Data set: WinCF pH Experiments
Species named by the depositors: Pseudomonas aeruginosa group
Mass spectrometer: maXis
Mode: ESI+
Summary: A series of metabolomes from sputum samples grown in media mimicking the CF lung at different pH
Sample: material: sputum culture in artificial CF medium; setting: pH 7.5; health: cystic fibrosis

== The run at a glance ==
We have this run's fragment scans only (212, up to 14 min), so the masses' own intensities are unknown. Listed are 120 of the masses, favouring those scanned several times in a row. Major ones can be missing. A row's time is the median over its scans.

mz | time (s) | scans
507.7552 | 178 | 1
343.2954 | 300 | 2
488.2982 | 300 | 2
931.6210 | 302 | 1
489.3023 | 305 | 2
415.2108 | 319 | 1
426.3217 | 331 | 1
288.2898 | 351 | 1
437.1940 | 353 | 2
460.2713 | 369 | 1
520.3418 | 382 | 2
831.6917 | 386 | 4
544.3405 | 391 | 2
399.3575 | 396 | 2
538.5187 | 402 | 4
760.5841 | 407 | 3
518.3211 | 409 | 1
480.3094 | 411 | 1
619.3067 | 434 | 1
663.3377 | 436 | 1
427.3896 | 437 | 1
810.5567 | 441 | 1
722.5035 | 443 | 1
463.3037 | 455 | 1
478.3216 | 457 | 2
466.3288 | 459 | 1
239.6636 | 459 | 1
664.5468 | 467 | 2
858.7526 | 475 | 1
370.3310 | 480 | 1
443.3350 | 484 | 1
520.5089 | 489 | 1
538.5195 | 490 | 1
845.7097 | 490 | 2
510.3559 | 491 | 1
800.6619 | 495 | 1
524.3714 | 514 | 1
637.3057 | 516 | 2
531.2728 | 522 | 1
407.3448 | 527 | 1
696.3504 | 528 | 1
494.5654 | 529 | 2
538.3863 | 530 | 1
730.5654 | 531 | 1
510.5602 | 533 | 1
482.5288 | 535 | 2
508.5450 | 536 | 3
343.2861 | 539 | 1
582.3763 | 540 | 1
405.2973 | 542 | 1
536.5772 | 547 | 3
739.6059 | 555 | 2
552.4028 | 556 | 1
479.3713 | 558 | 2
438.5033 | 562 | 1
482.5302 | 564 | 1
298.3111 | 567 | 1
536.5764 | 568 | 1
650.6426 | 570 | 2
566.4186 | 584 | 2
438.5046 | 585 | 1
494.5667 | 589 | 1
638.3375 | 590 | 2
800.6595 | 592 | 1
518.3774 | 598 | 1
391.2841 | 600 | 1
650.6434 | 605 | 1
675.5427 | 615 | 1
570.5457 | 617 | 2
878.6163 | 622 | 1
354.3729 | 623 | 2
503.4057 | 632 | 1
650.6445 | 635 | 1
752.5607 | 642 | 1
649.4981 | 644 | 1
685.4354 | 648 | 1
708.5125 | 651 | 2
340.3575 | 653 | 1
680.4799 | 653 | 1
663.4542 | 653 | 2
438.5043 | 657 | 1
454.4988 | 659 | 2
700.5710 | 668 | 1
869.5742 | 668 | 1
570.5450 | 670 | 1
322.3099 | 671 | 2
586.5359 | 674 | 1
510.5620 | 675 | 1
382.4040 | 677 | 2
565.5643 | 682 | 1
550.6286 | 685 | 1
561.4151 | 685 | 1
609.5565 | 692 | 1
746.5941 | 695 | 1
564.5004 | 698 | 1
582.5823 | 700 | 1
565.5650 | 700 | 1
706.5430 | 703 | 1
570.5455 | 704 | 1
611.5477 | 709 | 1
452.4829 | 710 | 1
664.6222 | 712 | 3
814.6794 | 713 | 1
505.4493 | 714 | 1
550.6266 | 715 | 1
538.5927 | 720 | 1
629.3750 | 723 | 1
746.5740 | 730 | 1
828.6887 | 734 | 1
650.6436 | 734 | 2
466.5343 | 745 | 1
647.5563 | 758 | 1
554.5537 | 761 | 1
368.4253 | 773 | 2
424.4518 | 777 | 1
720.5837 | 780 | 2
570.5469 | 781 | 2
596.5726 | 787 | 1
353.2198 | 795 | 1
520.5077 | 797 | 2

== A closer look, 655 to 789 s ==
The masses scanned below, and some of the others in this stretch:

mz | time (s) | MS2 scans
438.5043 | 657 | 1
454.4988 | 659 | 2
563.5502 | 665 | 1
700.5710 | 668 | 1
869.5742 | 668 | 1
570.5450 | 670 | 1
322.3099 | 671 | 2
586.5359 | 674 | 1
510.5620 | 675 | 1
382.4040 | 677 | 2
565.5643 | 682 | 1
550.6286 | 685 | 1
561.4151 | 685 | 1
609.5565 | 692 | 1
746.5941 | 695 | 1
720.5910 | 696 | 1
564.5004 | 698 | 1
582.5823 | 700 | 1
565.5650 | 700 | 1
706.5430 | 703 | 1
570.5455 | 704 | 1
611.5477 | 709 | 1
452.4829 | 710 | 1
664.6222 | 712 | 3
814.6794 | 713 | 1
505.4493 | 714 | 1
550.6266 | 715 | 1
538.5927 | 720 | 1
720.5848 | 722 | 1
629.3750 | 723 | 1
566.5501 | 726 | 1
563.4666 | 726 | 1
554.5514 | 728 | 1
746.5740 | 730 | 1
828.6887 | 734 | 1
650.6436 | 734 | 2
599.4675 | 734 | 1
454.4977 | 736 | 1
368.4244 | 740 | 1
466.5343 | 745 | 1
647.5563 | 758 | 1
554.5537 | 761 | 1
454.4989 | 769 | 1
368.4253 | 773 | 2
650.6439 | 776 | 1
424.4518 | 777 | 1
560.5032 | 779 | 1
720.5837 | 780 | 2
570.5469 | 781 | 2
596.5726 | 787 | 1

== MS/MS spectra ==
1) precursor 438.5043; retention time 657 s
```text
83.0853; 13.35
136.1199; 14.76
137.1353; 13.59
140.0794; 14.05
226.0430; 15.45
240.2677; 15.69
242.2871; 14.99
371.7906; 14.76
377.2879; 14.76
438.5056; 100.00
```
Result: Tentative composition C30H64N+. Much of the strong signal is not assigned to this ion.

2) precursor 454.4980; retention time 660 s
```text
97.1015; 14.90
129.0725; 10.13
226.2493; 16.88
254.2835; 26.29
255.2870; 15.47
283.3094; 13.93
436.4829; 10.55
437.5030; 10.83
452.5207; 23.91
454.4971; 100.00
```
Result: Tentative composition C30H64NO+.

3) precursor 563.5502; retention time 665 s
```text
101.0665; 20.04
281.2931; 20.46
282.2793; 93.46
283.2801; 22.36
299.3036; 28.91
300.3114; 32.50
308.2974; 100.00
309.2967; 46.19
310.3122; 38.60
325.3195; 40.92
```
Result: Tentative composition C36H71N2O2+. This scan alone may not settle the call.

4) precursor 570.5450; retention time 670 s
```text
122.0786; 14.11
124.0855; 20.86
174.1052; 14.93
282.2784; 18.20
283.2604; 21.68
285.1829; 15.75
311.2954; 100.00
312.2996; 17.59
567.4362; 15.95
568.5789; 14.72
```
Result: Tentative composition C35H72NO4+. This scan alone may not settle the call. Much of the strong signal is not assigned to this ion.

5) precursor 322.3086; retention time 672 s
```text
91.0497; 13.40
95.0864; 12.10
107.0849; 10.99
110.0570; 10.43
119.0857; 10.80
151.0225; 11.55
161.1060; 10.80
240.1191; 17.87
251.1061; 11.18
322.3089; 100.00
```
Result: Low-mass fragments fit 119.0857 C9H11+, 107.0849 C8H11+, 95.0864 C7H11+. No confident formula. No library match.

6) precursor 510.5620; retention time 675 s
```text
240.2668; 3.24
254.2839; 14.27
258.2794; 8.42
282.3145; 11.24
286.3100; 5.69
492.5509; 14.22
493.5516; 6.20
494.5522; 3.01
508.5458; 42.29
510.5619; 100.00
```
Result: Ion formula C34H72NO+; adduct and structure open. Confidence 0.97.
Annotated peaks:
240.2668 = C16H34N+
254.2839 = C17H36N+
258.2794 = C16H36NO+
282.3145 = C19H40N+
286.3100 = C18H40NO+
492.5509 = C34H70N+ loss of H2O
510.5619 = precursor
Possible structures for C34H71NO [M+H]+ (probability):
CCCCCCCCCCCCCCCCCC[NH+]([O-])CCCCCCCCCCCCCCCC (in silico) (0.14)
N-ethyl-N-hexadecylhexadecan-1-amine oxide, CCCCCCCCCCCCCCCC[N+]([O-])(CC)CCCCCCCCCCCCCCCC (0.03)
other (0.83)

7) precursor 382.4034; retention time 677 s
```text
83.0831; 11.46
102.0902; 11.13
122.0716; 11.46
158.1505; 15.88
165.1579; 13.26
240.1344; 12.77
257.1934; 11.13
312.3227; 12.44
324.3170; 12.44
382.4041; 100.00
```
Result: Tentative composition C25H52NO+. This scan alone may not settle the call.

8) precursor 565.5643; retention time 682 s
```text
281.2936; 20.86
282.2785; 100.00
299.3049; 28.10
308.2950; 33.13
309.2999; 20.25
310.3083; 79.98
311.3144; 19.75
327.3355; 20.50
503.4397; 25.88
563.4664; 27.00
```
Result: Tentative composition C36H73N2O2+. This scan alone may not settle the call. Confidence 0.79.
Annotated peaks:
281.2936 = C18H37N2+
282.2785 = C18H36NO+
299.3049 = C18H39N2O+
308.2950 = C20H38NO+
310.3083 = C20H40NO+
327.3355 = C20H43N2O+
Possible structures for C36H72N2O2 [M+H]+ (probability):
N-[2-(hexadecanoylamino)ethyl]octadecanamide, CCCCCCCCCCCCCCCCCC(=O)NCCNC(=O)CCCCCCCCCCCCCCC (0.11)
other (0.89)

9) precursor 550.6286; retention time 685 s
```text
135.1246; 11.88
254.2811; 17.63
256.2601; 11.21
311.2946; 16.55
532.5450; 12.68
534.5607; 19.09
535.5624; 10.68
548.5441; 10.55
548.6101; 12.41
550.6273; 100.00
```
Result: Tentative composition C38H80N+.

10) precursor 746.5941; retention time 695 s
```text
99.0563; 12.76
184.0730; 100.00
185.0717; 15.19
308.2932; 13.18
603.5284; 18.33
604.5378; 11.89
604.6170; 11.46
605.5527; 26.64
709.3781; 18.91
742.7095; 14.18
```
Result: No confident formula. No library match.

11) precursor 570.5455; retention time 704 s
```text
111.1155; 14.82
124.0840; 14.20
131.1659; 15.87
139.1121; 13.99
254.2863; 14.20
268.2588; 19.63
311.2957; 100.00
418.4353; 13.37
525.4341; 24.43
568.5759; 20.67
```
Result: Tentative composition C35H72NO4+.

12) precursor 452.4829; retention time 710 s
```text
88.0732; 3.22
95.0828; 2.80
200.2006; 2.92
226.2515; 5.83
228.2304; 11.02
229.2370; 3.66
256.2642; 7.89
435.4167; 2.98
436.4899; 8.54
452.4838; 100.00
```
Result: Tentative composition C30H62NO+.

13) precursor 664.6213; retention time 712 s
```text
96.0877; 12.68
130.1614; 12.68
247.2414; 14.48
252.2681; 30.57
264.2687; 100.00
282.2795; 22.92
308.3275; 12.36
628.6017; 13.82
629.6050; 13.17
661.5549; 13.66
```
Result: Tentative composition C42H82NO4+.

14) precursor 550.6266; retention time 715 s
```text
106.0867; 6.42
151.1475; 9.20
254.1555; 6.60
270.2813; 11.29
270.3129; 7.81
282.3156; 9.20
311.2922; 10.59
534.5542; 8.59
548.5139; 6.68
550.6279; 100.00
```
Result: Tentative composition C38H80N+. This scan alone may not settle the call.

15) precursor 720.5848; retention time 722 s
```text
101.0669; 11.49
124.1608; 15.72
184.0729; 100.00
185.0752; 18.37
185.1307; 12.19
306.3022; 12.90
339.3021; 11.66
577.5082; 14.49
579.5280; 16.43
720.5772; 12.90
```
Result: A weak lead: PC O-32:0, C40H82NO7P, [M+H]+. This scan alone may not settle the call. Confidence 0.63.
Annotated peaks:
339.3021 = C25H39+

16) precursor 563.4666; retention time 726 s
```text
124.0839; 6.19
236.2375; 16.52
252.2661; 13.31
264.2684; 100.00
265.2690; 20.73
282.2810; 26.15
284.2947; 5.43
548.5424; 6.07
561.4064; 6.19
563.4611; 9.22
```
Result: Tentative composition C30H63N2O7+. This scan alone may not settle the call. Confidence 0.68.
Annotated peaks:
236.2375 = C16H30N+
264.2684 = C18H34N+
284.2947 = C18H38NO+
563.4611 = precursor
Possible structures for C30H59NO7 [M+NH4]+ (probability):
CCCCCCCCCCCCCC=CC(O)C(CO)NC(=O)CCOCCOCCOCCOCCC (0.24)
other (0.76)

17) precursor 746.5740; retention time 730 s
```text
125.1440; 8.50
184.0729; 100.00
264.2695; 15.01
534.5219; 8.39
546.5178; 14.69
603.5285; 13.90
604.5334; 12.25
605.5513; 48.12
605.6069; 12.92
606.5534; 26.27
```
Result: Tentative composition C41H81NO8P+. Confidence 0.75. Class: Glycerophospholipids.
Annotated peaks:
264.2695 = C18H34N+
534.5219 = C35H68NO2+
605.5513 = C39H73O4+

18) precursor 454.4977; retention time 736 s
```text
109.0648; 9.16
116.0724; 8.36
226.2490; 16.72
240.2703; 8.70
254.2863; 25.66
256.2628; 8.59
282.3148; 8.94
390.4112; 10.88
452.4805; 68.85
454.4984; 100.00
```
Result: Tentative composition C30H64NO+.

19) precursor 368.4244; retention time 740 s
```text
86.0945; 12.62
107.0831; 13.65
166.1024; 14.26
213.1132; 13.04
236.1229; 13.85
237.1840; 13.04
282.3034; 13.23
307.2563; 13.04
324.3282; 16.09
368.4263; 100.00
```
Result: Tentative composition C25H54N+. This scan alone may not settle the call. Much of the strong signal is not assigned to this ion.

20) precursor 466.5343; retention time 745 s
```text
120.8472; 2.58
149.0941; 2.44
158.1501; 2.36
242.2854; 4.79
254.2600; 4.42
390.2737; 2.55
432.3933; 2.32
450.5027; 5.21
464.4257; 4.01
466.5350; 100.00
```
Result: Tentative composition C32H68N+.

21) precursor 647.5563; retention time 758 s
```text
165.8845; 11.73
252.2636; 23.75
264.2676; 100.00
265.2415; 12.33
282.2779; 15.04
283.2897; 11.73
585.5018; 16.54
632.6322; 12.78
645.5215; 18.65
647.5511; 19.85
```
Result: No confident formula. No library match.

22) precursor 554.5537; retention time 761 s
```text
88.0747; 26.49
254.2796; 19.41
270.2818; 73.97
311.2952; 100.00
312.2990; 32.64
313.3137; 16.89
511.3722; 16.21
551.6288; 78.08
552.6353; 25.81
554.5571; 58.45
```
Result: Low-mass fragments fit 88.0747 C4H10NO+. No confident formula. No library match.

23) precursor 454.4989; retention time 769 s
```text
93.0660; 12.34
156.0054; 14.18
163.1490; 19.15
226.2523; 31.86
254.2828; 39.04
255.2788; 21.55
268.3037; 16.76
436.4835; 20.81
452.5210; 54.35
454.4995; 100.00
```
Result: Tentative composition C30H64NO+. This scan alone may not settle the call.

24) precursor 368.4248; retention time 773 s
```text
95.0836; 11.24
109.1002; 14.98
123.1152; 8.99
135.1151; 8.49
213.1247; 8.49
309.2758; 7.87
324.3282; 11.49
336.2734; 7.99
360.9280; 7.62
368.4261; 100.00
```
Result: Tentative composition C25H54N+.

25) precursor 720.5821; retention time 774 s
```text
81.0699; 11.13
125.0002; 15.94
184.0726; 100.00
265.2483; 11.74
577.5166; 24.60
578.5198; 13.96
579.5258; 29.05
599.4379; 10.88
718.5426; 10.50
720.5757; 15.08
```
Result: Low-mass fragments fit 81.0699 C6H9+. No confident formula. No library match.

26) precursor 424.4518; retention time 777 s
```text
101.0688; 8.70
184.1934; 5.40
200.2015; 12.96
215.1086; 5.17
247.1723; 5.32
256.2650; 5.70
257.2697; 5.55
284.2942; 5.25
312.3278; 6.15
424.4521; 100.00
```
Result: Tentative composition C28H58NO+.

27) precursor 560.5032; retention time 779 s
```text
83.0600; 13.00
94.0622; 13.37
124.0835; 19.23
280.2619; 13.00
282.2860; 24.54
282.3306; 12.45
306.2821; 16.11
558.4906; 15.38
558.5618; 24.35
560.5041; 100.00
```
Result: Ion formula C34H67NNaO3+; adduct and structure open. This ion alone may not settle the call.

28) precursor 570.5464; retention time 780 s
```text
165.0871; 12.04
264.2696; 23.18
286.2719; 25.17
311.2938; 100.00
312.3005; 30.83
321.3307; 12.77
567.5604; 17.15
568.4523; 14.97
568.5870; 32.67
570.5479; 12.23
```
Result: Tentative composition C35H72NO4+. This scan alone may not settle the call. Confidence 0.80.
Annotated peaks:
264.2696 = C18H34N+
286.2719 = C17H36NO2+
311.2938 = C20H39O2+
570.5479 = precursor

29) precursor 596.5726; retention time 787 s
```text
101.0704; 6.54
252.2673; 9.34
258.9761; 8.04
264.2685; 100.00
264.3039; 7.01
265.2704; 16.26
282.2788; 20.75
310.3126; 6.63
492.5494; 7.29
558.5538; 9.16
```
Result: Low-mass fragments fit 101.0704 C4H9N2O+. Ranked ion formulas (unconfirmed): C41H74NO+, score 0.13. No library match.

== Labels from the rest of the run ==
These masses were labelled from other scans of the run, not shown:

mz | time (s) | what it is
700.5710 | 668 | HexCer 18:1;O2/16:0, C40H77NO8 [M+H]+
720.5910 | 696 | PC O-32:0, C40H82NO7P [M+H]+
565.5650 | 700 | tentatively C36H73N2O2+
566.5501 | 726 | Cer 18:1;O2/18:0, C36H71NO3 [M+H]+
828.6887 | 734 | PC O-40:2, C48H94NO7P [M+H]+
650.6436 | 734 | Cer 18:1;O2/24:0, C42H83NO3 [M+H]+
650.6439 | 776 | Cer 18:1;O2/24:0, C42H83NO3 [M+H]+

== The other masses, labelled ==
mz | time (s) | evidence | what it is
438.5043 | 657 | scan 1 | tentatively C30H64N+ (the spectrum may be mixed)
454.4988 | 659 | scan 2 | tentatively C30H64NO+
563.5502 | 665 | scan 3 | tentatively C36H71N2O2+
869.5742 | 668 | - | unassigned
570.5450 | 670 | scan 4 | tentatively C35H72NO4+ (the spectrum may be mixed)
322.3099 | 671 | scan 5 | unassigned
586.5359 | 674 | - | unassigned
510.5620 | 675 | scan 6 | C34H72NO+
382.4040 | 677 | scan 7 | tentatively C25H52NO+
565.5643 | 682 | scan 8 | tentatively C36H73N2O2+
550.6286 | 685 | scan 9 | tentatively C38H80N+
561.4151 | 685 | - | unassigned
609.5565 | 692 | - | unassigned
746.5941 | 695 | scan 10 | unassigned
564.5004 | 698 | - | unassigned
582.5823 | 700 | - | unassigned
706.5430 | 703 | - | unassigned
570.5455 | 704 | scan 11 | tentatively C35H72NO4+
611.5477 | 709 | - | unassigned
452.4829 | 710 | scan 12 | tentatively C30H62NO+
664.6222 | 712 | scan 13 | tentatively C42H82NO4+
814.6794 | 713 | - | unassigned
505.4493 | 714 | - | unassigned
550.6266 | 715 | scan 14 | tentatively C38H80N+
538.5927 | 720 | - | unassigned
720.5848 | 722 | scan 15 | tentatively PC O-32:0, C40H82NO7P [M+H]+
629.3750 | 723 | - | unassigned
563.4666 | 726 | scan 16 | tentatively C30H63N2O7+
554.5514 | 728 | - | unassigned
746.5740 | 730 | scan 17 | tentatively C41H81NO8P+
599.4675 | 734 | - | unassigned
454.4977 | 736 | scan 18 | tentatively C30H64NO+
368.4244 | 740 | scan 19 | tentatively C25H54N+ (the spectrum may be mixed)
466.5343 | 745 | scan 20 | tentatively C32H68N+
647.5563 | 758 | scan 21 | unassigned
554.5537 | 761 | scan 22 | unassigned
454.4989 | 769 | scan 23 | tentatively C30H64NO+
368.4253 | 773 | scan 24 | tentatively C25H54N+
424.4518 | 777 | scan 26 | tentatively C28H58NO+
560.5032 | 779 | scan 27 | probably C34H67NNaO3+
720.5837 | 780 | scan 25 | unassigned
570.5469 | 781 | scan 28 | tentatively C35H72NO4+
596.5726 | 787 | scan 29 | unassigned